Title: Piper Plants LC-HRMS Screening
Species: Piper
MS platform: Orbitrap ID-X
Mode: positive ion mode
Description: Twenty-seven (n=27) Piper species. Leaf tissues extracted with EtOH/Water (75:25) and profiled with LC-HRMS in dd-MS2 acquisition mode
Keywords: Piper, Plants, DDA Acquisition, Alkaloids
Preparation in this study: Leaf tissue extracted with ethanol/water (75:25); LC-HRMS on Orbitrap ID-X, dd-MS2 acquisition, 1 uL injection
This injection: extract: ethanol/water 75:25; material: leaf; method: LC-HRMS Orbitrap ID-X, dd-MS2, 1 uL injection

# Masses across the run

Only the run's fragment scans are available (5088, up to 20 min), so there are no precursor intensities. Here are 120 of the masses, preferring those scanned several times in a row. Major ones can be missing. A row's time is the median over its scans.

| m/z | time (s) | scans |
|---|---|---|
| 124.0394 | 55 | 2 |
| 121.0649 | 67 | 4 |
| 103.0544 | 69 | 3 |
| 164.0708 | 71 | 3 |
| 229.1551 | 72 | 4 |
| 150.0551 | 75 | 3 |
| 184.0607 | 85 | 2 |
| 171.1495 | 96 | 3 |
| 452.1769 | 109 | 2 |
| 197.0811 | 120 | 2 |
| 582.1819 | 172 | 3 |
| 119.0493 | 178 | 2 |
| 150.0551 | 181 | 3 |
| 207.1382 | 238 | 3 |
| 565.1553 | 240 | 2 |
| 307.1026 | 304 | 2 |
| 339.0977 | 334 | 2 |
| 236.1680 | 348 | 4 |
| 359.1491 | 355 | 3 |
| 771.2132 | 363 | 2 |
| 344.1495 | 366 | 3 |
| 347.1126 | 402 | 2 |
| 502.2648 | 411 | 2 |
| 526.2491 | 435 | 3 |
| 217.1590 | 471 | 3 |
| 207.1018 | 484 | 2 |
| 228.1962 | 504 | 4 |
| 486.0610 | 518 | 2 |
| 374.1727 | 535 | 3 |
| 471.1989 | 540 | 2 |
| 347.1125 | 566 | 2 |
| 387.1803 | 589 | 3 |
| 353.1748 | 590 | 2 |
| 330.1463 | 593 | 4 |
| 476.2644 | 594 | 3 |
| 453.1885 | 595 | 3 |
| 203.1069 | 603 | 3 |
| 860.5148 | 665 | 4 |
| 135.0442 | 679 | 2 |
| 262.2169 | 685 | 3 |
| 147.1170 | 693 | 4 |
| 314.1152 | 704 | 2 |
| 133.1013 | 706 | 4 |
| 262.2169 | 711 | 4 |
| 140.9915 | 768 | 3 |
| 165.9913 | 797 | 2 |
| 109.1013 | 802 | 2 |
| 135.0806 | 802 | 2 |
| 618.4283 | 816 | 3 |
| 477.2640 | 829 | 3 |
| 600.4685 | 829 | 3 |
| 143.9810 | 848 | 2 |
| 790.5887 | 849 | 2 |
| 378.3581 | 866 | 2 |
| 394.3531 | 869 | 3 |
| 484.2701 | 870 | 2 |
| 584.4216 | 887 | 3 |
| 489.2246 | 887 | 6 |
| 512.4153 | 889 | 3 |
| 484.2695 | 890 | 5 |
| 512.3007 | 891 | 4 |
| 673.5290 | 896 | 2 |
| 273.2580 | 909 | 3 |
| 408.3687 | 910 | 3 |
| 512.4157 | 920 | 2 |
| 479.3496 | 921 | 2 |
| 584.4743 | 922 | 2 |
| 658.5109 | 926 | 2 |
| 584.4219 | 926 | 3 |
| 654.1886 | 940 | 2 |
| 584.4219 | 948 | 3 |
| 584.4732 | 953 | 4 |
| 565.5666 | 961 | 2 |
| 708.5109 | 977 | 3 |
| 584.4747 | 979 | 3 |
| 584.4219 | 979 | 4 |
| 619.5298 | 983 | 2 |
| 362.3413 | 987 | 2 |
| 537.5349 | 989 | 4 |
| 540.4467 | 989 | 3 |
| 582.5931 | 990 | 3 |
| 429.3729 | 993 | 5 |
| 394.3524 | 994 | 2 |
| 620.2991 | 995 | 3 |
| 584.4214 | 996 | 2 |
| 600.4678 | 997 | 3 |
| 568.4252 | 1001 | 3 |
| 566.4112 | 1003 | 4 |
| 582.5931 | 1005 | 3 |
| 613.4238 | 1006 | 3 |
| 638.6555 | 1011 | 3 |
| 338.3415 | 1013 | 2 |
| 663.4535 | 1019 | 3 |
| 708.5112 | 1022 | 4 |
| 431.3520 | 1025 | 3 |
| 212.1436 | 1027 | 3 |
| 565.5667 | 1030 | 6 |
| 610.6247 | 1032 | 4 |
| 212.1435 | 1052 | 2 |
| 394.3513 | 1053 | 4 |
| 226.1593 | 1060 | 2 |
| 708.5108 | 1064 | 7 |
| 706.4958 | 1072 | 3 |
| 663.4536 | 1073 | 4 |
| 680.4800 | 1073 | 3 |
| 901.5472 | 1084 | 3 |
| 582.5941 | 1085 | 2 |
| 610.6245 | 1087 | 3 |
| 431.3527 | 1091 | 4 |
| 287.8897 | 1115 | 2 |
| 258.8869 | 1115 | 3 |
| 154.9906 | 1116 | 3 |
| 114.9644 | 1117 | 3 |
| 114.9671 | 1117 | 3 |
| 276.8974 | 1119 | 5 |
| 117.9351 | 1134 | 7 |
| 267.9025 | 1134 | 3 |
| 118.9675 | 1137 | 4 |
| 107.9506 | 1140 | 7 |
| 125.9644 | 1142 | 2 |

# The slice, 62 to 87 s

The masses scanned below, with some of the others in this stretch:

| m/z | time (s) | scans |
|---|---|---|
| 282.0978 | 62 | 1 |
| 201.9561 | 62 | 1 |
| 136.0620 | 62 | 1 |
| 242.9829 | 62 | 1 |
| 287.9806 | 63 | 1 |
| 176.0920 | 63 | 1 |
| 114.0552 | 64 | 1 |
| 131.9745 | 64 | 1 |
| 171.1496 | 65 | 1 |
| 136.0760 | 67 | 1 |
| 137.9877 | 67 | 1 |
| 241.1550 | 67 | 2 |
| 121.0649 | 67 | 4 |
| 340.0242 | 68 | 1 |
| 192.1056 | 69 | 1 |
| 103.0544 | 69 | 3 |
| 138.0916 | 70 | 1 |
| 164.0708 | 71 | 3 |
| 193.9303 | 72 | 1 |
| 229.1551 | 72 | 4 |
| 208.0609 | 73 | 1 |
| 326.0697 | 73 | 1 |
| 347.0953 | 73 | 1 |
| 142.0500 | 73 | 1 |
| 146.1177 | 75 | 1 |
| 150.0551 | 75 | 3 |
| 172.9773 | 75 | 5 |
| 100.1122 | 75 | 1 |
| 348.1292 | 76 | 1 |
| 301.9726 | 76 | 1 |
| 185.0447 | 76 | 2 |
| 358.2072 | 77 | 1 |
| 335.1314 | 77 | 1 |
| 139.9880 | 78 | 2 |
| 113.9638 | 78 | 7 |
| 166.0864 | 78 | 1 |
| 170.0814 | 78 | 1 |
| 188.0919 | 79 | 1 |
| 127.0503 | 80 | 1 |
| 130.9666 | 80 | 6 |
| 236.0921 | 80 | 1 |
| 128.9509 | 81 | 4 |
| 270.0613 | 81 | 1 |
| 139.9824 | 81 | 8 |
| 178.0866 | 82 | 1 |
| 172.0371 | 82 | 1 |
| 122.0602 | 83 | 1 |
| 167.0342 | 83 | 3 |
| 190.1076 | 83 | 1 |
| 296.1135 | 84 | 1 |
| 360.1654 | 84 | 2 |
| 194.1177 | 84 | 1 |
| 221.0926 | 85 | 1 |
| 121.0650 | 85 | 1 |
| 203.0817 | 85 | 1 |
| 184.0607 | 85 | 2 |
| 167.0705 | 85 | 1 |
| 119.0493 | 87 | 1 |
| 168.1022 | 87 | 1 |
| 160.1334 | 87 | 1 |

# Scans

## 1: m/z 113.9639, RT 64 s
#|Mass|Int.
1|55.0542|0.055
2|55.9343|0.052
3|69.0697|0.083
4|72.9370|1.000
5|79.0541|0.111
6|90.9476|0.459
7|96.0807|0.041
Reads as iron adduct ion (FeC2H4NO+). (p = 0.97)

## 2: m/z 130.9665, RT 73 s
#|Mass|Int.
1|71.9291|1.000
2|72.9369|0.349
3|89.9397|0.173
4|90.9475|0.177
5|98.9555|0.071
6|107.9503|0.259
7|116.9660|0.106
Likely inorganic or metal-containing ion. (p = 0.80)

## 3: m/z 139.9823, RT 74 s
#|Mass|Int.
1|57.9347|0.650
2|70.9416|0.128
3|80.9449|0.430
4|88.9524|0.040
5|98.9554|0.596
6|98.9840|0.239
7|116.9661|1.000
Likely inorganic or metal-containing ion. (p = 0.80)

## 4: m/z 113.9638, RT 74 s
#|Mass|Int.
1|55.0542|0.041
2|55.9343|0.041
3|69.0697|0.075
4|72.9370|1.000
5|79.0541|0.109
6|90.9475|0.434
Reads as iron adduct ion (FeC2H4NO+). (p = 0.97)

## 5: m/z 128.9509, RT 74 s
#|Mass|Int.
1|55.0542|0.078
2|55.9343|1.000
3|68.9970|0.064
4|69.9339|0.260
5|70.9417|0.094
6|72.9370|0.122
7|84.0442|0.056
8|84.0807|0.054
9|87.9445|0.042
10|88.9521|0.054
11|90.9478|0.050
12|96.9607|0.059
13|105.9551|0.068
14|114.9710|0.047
Likely inorganic or metal-containing ion. (p = 0.80)

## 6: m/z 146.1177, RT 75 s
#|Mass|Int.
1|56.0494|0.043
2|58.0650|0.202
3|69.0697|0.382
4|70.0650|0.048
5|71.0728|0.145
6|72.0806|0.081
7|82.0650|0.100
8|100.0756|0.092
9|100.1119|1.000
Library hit: N-Methylisoleucine; C7H15NO2; [M+H]+; CCC(C)C(NC)C(=O)O. No standard was run, so an isomer is possible. Class: Organic acids and derivatives > Carboxylic acids and derivatives.
Fragment ions:
m/z 56.0494 C3H6N+ (loss of C4H10O2)
m/z 58.0650 C3H8N+ (loss of C4H8O2)
m/z 69.0697 C5H9+ (loss of C2H7NO2)
m/z 70.0650 C4H8N+ (loss of C3H8O2)
m/z 72.0806 C4H10N+ (loss of C3H6O2)
m/z 100.1119 C6H14N+ (loss of CH2O2)

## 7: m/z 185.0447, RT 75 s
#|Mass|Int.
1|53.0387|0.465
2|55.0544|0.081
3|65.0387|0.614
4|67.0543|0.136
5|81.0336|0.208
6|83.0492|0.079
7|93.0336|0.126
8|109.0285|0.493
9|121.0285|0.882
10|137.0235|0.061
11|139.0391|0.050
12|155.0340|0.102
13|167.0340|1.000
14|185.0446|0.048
Composition C8H9O5+; not identified further. (p = 1.00).
Fragment ions:
m/z 53.0387 C4H5+ (loss of C4H4O5)
m/z 55.0544 C4H7+ (loss of C4H2O5)
m/z 65.0387 C5H5+ (loss of C3H4O5)
m/z 67.0543 C5H7+ (loss of C3H2O5)
m/z 81.0336 C5H5O+ (loss of C3H4O4)
m/z 83.0492 C5H7O+ (loss of C3H2O4)
m/z 93.0336 C6H5O+ (loss of C2H4O4)
m/z 109.0285 C6H5O2+ (loss of C2H4O3)
m/z 121.0285 C7H5O2+ (loss of CH2O2 + H2O)
m/z 137.0235 C7H5O3+ (loss of CH4O2)
m/z 139.0391 C7H7O3+ (loss of CH2O2)
m/z 155.0340 C7H7O4+ (loss of CH2O)
m/z 167.0340 C8H7O4+ (loss of H2O)
m/z 185.0446 C8H9O5+ (precursor)

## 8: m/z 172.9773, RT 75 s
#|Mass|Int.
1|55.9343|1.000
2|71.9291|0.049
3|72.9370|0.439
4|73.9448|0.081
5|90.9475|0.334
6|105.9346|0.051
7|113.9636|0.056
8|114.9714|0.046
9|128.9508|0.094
Likely inorganic or metal-containing ion. (p = 0.80)

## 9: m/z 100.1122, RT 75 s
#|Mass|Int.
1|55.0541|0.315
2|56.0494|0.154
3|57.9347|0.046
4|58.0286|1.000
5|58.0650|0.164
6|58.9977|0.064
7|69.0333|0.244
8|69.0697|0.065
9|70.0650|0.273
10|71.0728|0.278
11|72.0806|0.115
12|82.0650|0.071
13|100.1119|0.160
Ion C6H14N+, likely [M+H]+ of C6H13N; structure open. (p = 0.97). Class: Organonitrogen compounds.
Candidates for C6H13N [M+H]+, with the chance of each:
0.24 Cyclohexylamine, NC1CCCCC1
0.76 none of these
Fragment ions:
m/z 55.0541 C4H7+ (loss of C2H7N)
m/z 56.0494 C3H6N+ (loss of C3H8)
m/z 58.0650 C3H8N+ (loss of C3H6)
m/z 69.0697 C5H9+ (loss of CH5N)
m/z 70.0650 C4H8N+ (loss of C2H6)
m/z 72.0806 C4H10N+ (loss of C2H4)
m/z 100.1119 C6H14N+ (precursor)

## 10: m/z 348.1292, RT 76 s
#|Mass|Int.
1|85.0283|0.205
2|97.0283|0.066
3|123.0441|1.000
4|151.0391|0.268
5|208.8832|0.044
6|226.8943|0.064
Ion C14H22NO9+, likely [M+NH4]+ of C14H18O9; structure open. (p = 0.97). Class: Organooxygen compounds.
Candidates for C14H18O9 [M+NH4]+, with the chance of each:
0.09 O=C(O)Cc1ccc(O)c(OC2OC(CO)C(O)C(O)C2O)c1
0.09 O=C(O)Cc1ccc(O)cc1OC1OC(CO)C(O)C(O)C1O
0.05 Phenylacetic acid + 2O, O-Hex, O=C(O)Cc1cc(O)ccc1OC1OC(CO)C(O)C(O)C1O
0.05 O=C(O)Cc1ccc(OC2OC(CO)C(O)C(O)C2O)c(O)c1 (in silico)
0.72 none of these
Fragment ions:
m/z 85.0283 C4H5O2+
m/z 97.0283 C5H5O2+
m/z 123.0441 C7H7O2+
m/z 151.0391 C8H7O3+ (loss of C6H15NO6)

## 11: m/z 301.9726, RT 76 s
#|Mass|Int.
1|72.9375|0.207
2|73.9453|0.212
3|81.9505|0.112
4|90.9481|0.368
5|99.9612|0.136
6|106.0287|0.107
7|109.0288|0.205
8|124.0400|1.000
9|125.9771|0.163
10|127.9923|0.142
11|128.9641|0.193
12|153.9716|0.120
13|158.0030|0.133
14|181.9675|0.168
Likely inorganic or metal-containing ion. (p = 0.65)

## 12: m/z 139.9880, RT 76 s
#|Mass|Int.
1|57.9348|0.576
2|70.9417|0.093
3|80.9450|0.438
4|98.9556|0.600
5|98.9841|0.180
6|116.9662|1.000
Likely inorganic or metal-containing ion. (p = 0.80)

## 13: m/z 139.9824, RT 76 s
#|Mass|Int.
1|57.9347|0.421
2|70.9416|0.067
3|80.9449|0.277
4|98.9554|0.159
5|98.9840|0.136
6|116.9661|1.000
Likely inorganic or metal-containing ion. (p = 0.80)

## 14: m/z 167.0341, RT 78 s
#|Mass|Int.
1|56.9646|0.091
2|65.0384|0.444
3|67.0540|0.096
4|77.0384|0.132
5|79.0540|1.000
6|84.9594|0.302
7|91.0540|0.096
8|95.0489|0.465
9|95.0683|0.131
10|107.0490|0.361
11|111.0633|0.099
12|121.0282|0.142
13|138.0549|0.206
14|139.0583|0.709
Ion C8H7O4+, likely [M+H]+ of C8H6O4; structure open. (p = 0.77).
Fragment ions:
m/z 65.0384 C5H5+ (loss of C3H2O4)
m/z 67.0540 C5H7+ (loss of C3O4)
m/z 77.0384 C6H5+ (loss of C2H2O4)
m/z 79.0540 C6H7+ (loss of C2O4)
m/z 95.0489 C6H7O+ (loss of C2O3)
m/z 121.0282 C7H5O2+ (loss of CH2O2)

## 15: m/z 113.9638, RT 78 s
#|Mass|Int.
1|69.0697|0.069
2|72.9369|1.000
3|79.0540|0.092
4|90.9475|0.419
Reads as iron adduct ion (FeC2H4NO+). (p = 0.97)

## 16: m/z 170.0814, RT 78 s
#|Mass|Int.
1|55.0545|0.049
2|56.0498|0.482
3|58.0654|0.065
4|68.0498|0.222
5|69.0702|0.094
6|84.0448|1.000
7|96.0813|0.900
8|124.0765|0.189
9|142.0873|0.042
Composition C8H12NO3+; not identified further. (p = 0.99).
Candidates for C8H11NO3 [M+H]+, with the chance of each:
0.10 prop-2-enyl (2S)-5-oxopyrrolidine-2-carboxylate, C=CCOC(=O)C1CCC(=O)N1
0.08 1-cyclopropyl-5-oxopyrrolidine-2-carboxylic acid, O=C(O)C1CCC(=O)N1C1CC1
0.82 none of these
Fragment ions:
m/z 55.0545 C4H7+ (loss of C4H5NO3)
m/z 56.0498 C3H6N+ (loss of C5H6O3)
m/z 58.0654 C3H8N+ (loss of C5H4O3)
m/z 68.0498 C4H6N+ (loss of C4H6O3)
m/z 69.0702 C5H9+ (loss of C3H3NO3)
m/z 84.0448 C4H6NO+ (loss of C4H6O2)
m/z 96.0813 C6H10N+ (loss of C2H2O3)
m/z 124.0765 C7H10NO+ (loss of CH2O2)

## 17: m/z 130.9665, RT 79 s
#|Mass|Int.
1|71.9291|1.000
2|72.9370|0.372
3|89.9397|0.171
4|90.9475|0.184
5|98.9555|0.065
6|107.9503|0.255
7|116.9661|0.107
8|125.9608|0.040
Likely inorganic or metal-containing ion. (p = 0.80)

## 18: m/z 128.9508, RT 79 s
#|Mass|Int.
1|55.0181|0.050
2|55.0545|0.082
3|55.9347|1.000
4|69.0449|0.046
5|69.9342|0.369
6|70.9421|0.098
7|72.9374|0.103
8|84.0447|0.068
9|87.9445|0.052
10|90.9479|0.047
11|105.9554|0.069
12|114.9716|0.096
Likely inorganic or metal-containing ion. (p = 0.80)

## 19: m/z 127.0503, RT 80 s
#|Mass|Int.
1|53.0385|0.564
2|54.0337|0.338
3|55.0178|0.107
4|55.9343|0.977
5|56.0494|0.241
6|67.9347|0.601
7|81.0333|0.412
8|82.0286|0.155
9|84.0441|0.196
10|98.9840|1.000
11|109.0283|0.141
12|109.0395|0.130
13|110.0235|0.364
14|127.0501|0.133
Composition C5H7N2O2+; not identified further.

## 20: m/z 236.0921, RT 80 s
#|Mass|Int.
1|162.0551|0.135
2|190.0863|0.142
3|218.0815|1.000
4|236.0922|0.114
Level 3: related to the [M+H]+ ion of 3-[N-(4-methylphenyl)carbamoyl]propanoic acid, Cc1ccc(NC(=O)CCC(=O)O)cc1, with +CO (+27.9949 Da). (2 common, 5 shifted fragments) That gives C12H13NO4 ([M+H]+). The link is tentative.
Fragment ions:
m/z 162.0551 C9H8NO2+ (loss of C3H6O2)
m/z 190.0863 C11H12NO2+ (loss of CH2O2)
m/z 218.0815 C12H12NO3+ (loss of H2O)
m/z 236.0922 C12H14NO4+ (precursor)

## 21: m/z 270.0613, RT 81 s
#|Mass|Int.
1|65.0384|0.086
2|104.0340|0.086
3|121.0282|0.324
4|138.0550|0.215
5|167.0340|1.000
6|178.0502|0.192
Ion C11H12NO7+; neutral C11H11NO7, RDBE 7; structure open.
Fragment ions:
m/z 65.0384 C5H5+
m/z 104.0340 C3H6NO3+ (loss of C8H6O4)
m/z 121.0282 C7H5O2+ (loss of C4H7NO5)
m/z 138.0550 C7H8NO2+ (loss of C4H4O5)
m/z 167.0340 C8H7O4+ (loss of C3H5NO3)
m/z 178.0502 C9H8NO3+ (loss of C2H4O4)

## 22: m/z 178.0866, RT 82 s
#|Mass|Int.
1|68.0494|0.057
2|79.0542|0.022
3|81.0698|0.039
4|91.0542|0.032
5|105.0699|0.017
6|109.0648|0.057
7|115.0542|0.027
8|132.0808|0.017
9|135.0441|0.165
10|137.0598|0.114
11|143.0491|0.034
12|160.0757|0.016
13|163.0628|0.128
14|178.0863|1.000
Composition C10H12NO2+; not identified further. (p = 1.00).
Fragment ions:
m/z 68.0494 C4H6N+ (loss of C6H6O2)
m/z 79.0542 C6H7+ (loss of C4H5NO2)
m/z 81.0698 C6H9+ (loss of C4H3NO2)
m/z 91.0542 C7H7+ (loss of C3H5NO2)
m/z 105.0699 C8H9+ (loss of C2H3NO2)
m/z 109.0648 C7H9O+ (loss of C3H3NO)
m/z 115.0542 C9H7+ (loss of CH5NO2)
m/z 132.0808 C9H10N+ (loss of CH2O2)
m/z 135.0441 C8H7O2+ (loss of C2H5N)
m/z 137.0598 C8H9O2+ (loss of C2H3N)
m/z 143.0491 C10H7O+ (loss of H2O + NH3)
m/z 160.0757 C10H10NO+ (loss of H2O)
m/z 163.0628 C9H9NO2+•
m/z 178.0863 C10H12NO2+ (precursor)

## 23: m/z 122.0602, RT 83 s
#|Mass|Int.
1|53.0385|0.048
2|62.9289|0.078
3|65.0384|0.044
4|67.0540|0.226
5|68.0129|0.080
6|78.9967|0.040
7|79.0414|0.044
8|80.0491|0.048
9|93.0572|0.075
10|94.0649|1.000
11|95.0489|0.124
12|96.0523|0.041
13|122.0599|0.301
Composition C7H8NO+; not identified further. (p = 1.00).
Fragment ions:
m/z 53.0385 C4H5+ (loss of C3H3NO)
m/z 65.0384 C5H5+ (loss of C2H3NO)
m/z 67.0540 C5H7+ (loss of C2HNO)
m/z 68.0129 C3H2NO+ (loss of C4H6)
m/z 80.0491 C5H6N+ (loss of C2H2O)
m/z 94.0649 C6H8N+ (loss of CO)
m/z 95.0489 C6H7O+ (loss of HCN)
m/z 122.0599 C7H8NO+ (precursor)

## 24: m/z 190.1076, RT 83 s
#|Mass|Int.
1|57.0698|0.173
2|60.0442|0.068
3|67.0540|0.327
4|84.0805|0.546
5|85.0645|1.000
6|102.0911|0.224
Composition C8H16NO4+; not identified further. (p = 1.00).
Fragment ions:
m/z 57.0698 C4H9+ (loss of C4H7NO4)
m/z 60.0442 C2H6NO+ (loss of C6H10O3)
m/z 67.0540 C5H7+ (loss of C3H9NO4)
m/z 84.0805 C5H10N+ (loss of C3H6O4)
m/z 85.0645 C5H9O+ (loss of C3H7NO3)
m/z 102.0911 C5H12NO+ (loss of C3H4O3)

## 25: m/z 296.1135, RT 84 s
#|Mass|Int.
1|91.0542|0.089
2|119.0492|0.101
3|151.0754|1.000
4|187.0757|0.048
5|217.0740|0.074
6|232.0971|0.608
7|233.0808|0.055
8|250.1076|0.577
Ion C14H18NO6+, likely [M+H]+ of C14H17NO6; structure open. (p = 0.98).
Fragment ions:
m/z 91.0542 C7H7+
m/z 119.0492 C8H7O+ (loss of C6H11NO5)
m/z 151.0754 C9H11O2+ (loss of C5H7NO4)
m/z 187.0757 C12H11O2+ (loss of C2H7NO4)
m/z 232.0971 C13H14NO3+ (loss of CH2O2 + H2O)
m/z 233.0808 C13H13O4+ (loss of CH5NO2)
m/z 250.1076 C13H16NO4+ (loss of CH2O2)

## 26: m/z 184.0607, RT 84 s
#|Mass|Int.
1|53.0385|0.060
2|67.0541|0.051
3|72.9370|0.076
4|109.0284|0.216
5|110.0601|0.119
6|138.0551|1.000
Composition C8H10NO4+; not identified further. (p = 1.00).
Candidates for C8H9NO4 [M+H]+, with the chance of each:
0.14 2-(4-methyl-2,6-dioxo-3H-pyridin-1-yl)acetic acid, CC1=CC(=O)N(CC(=O)O)C(=O)C1
0.86 none of these
Fragment ions:
m/z 53.0385 C4H5+ (loss of C4H5NO4)
m/z 67.0541 C5H7+ (loss of C3H3NO4)
m/z 109.0284 C6H5O2+ (loss of C2H5NO2)
m/z 110.0601 C6H8NO+ (loss of C2H2O3)
m/z 138.0551 C7H8NO2+ (loss of CH2O2)

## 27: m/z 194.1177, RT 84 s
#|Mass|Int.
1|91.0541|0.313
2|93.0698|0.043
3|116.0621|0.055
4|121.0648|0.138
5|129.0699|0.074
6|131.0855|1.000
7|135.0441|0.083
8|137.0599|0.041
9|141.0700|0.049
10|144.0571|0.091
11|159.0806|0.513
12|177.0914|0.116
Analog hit: Salsolinol | CC1NCCc2cc(O)c(O)cc21 | [M+H]+ | delta +14.0157 | +CH2. (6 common, 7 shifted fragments) So [M+H]+ of C11H15NO2. Reads as one more CH2 (methylated form or homolog). Treat the relationship as a lead only.
Fragment ions:
m/z 91.0541 C7H7+ (loss of C4H9NO2)
m/z 93.0698 C7H9+ (loss of C4H7NO2)
m/z 121.0648 C8H9O+ (loss of C3H7NO)
m/z 129.0699 C10H9+
m/z 131.0855 C10H11+ (loss of CH5NO2)
m/z 135.0441 C8H7O2+ (loss of C3H9N)
m/z 137.0599 C8H9O2+ (loss of C3H7N)
m/z 141.0700 C11H9+ (loss of 2 H2O + NH3)
m/z 159.0806 C11H11O+ (loss of H2O + NH3)
m/z 177.0914 C11H13O2+ (loss of NH3)

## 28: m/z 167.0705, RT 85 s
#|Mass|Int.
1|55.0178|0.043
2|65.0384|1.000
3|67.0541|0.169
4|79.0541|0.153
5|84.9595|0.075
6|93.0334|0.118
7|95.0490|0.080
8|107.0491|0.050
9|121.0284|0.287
Composition C9H11O3+; not identified further. (p = 0.99).
Fragment ions:
m/z 55.0178 C3H3O+ (loss of C6H8O2)
m/z 65.0384 C5H5+ (loss of C4H6O3)
m/z 67.0541 C5H7+ (loss of C4H4O3)
m/z 79.0541 C6H7+ (loss of C3H4O3)
m/z 93.0334 C6H5O+ (loss of C3H6O2)
m/z 95.0490 C6H7O+ (loss of C3H4O2)
m/z 107.0491 C7H7O+ (loss of C2H4O2)
m/z 121.0284 C7H5O2+ (loss of C2H6O)

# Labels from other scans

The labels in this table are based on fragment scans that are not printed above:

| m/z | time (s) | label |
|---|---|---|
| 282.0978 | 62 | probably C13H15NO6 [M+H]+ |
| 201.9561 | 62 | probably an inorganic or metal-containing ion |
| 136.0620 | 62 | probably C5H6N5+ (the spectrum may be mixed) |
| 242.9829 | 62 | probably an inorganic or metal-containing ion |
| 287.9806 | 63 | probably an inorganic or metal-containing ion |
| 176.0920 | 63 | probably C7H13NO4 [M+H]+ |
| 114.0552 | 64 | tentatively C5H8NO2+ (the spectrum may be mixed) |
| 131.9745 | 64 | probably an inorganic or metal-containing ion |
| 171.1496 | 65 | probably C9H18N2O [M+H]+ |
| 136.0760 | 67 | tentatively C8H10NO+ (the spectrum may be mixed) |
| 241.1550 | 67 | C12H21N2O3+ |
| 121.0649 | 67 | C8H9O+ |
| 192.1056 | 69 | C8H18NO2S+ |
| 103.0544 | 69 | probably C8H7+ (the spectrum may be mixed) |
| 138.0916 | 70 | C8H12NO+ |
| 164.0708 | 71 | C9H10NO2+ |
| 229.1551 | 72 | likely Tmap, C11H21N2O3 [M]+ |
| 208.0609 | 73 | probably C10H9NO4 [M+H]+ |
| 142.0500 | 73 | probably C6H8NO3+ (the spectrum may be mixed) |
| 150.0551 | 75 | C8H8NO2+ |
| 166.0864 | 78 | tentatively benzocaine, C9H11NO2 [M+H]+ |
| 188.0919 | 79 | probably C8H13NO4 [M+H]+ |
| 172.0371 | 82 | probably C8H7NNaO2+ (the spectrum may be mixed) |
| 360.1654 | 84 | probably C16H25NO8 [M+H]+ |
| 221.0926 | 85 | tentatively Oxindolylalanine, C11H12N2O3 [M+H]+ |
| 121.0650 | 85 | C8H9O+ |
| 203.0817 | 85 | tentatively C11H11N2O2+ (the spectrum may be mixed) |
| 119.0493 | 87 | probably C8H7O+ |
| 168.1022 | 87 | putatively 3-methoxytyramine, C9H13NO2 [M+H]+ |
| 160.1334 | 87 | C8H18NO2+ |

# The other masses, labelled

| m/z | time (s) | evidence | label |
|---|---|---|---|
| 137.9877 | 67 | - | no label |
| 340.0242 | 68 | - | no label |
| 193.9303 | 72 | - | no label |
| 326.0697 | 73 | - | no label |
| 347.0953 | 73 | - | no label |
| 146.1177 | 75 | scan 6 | putatively N-Methylisoleucine or an isomer, C7H15NO2 [M+H]+ |
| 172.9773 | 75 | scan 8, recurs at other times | probably an inorganic or metal-containing ion (perhaps background, or a peak's tail) |
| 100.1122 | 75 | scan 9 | probably C6H13N [M+H]+ |
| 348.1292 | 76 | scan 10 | probably C14H18O9 [M+NH4]+ |
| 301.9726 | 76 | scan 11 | probably an inorganic or metal-containing ion |
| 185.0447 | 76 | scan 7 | C8H9O5+ |
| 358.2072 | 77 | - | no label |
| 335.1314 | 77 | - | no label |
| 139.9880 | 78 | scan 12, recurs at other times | probably an inorganic or metal-containing ion (perhaps background, or a peak's tail) |
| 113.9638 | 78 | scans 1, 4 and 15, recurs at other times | probably an iron adduct ion (perhaps background, or a peak's tail) |
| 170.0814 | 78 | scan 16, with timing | probably [M+H-H2O]+ of the molecule that gives 188.0919 (C8H13NO4) |
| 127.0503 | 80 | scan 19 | probably C5H7N2O2+ |
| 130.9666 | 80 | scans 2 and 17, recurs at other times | probably an inorganic or metal-containing ion (perhaps background, or a peak's tail) |
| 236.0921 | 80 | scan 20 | probably C12H13NO4 [M+H]+ |
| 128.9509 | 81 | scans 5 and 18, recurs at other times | probably an inorganic or metal-containing ion (perhaps background, or a peak's tail) |
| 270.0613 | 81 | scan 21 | C11H12NO7+ |
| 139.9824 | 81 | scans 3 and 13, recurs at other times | probably an inorganic or metal-containing ion (perhaps background, or a peak's tail) |
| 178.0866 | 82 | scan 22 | C10H12NO2+ |
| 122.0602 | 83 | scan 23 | C7H8NO+ |
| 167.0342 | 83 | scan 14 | probably C8H6O4 [M+H]+ |
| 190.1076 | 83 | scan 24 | C8H16NO4+ |
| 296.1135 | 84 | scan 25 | probably C14H17NO6 [M+H]+ |
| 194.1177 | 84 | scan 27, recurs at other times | probably C11H15NO2 [M+H]+ (perhaps background, or a peak's tail) |
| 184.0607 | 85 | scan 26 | C8H10NO4+ |
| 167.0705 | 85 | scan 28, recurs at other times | C9H11O3+ (perhaps background, or a peak's tail) |

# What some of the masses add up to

- At 79 s, 2 masses probably come from one molecule, C8H13NO4: 188.0919 [M+H]+ and 170.0814 [M+H-H2O]+.